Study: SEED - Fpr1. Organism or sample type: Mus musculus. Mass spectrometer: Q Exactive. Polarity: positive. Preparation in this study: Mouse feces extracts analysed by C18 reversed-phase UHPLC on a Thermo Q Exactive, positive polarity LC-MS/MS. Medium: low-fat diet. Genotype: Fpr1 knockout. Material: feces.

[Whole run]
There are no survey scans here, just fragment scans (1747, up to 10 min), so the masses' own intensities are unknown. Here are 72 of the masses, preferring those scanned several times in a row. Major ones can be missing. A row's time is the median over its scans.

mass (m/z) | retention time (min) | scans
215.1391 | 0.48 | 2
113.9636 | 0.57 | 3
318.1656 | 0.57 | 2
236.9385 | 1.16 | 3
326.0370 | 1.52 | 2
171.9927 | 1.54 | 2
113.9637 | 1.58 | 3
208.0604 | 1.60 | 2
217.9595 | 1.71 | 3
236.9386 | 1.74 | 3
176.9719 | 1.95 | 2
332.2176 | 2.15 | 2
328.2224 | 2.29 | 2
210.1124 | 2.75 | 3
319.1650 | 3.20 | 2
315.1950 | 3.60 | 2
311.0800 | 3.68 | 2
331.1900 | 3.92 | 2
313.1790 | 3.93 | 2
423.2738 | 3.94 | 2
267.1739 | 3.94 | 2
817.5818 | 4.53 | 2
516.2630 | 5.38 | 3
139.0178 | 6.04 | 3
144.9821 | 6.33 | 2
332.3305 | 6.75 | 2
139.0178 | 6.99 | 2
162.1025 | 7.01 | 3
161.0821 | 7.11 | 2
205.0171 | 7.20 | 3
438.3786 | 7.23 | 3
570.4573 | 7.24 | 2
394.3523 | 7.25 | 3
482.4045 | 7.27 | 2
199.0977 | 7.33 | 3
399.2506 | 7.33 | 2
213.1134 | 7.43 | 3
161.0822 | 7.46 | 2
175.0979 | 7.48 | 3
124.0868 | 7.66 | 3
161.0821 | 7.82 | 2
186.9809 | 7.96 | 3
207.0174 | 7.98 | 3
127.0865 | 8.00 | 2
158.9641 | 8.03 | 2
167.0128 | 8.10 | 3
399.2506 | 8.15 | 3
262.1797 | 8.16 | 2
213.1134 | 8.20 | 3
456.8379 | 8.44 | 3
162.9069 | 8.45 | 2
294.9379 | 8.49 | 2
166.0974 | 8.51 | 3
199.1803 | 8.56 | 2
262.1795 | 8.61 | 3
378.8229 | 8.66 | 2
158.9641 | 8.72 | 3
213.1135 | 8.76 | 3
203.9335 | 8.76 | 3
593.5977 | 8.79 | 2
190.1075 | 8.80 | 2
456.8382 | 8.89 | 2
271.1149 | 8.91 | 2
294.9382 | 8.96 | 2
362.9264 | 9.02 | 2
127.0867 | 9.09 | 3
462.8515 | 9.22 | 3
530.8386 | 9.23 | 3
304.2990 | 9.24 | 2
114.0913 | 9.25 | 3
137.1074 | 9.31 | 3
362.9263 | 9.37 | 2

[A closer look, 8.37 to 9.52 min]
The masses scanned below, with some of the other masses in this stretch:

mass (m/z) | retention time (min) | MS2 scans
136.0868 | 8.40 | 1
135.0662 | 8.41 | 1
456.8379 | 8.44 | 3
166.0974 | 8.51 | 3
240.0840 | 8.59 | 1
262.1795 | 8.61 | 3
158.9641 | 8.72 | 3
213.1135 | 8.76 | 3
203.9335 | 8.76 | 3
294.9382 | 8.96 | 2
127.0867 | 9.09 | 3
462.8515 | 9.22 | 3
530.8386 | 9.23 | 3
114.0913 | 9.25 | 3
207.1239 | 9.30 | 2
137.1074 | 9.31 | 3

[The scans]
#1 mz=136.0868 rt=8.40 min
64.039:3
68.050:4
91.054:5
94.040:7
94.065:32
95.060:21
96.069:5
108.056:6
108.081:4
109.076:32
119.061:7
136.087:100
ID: The ion is C7H10N3+.
Annotated peaks:
m/z 68.050 C4H6N+ (C3H4N2 lost)
m/z 94.040 C4H4N3+ (C3H6 lost)
m/z 94.065 C6H8N+ (CH2N2 lost)
m/z 95.060 C5H7N2+ (C2H3N lost)
m/z 108.056 C5H6N3+ (C2H4 lost)
m/z 109.076 C6H9N2+ (HCN lost)
m/z 119.061 C7H7N2+ (NH3 lost)
m/z 136.087 C7H10N3+ (precursor)

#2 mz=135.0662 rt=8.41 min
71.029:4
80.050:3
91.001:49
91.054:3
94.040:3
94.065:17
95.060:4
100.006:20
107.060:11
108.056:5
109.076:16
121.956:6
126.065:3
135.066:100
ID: Ion formula probably C6H7N4+.

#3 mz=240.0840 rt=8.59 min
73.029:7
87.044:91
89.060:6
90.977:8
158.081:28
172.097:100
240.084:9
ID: The ion is C9H15NNaO5+. This ion alone may not settle the call.
Annotated peaks:
m/z 73.029 C3H5O2+ (C6H10NNaO3 lost)
m/z 87.044 C4H7O2+ (C5H8NNaO3 lost)
m/z 89.060 C4H9O2+ (C5H6NNaO3 lost)
m/z 158.081 C7H12NO3+ (C2H3NaO2 lost)
m/z 172.097 C8H14NO3+ (CHNaO2 lost)
m/z 240.084 C9H15NNaO5+ (precursor)

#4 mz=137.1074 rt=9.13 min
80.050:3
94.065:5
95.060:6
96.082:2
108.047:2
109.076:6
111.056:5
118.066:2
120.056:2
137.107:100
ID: The ion is C8H13N2+.
Annotated peaks:
m/z 80.050 C5H6N+ (C3H7N lost)
m/z 94.065 C6H8N+ (C2H5N lost)
m/z 95.060 C5H7N2+ (C3H6 lost)
m/z 96.082 C6H10N+ (C2H3N lost)
m/z 109.076 C6H9N2+ (C2H4 lost)
m/z 137.107 C8H13N2+ (precursor)

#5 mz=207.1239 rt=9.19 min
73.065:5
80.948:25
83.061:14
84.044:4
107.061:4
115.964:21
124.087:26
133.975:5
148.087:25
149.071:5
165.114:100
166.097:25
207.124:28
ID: The ion is C10H15N4O+.
Annotated peaks:
m/z 73.065 C4H9O+ (C6H6N4 lost)
m/z 83.061 C4H7N2+ (C6H8N2O lost)
m/z 84.044 C4H6NO+ (C6H9N3 lost)
m/z 107.061 C6H7N2+ (C4H8N2O lost)
m/z 124.087 C6H10N3+ (C4H5NO lost)
m/z 148.087 C8H10N3+ (C2H5NO lost)
m/z 149.071 C8H9N2O+ (C2H6N2 lost)
m/z 165.114 C8H13N4+ (C2H2O lost)
m/z 166.097 C8H12N3O+ (C2H3N lost)
m/z 207.124 C10H15N4O+ (precursor)

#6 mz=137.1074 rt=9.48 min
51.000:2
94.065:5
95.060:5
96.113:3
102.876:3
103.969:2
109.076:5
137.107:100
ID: C8H13N2+; most likely C8H12N2 as [M+H]+. No structure assigned.
Annotated peaks:
m/z 94.065 C6H8N+ (C2H5N lost)
m/z 95.060 C5H7N2+ (C3H6 lost)
m/z 109.076 C6H9N2+ (C2H4 lost)
m/z 137.107 C8H13N2+ (precursor)
Candidates for C8H12N2 [M+H]+, with the chance of each:
betahistine, CNCCc1ccccn1, p=40%
6,7,8,9-tetrahydro-4H-pyrido[1,2-a]pyrimidine, C1=CN=C2CCCCN2C1, p=11%
2-Methyl-3-propylpyrazine, CCCc1nccnc1C, p=9%
something else, p=40%

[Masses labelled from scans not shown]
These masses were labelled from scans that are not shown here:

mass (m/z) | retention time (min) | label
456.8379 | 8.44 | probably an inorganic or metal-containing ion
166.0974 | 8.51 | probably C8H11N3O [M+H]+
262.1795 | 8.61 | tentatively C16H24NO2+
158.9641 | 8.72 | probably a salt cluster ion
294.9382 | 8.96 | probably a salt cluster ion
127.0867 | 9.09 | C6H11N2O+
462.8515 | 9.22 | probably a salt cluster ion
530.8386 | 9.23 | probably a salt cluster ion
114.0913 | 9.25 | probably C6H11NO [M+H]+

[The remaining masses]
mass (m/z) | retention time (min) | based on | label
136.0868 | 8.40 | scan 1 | C7H10N3+
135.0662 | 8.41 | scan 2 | tentatively C6H7N4+
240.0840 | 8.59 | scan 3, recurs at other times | probably C9H15NNaO5+ (perhaps background, or a peak's tail)
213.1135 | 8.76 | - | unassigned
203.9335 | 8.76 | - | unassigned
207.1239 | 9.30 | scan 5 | C10H15N4O+
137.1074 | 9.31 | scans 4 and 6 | probably C8H12N2 [M+H]+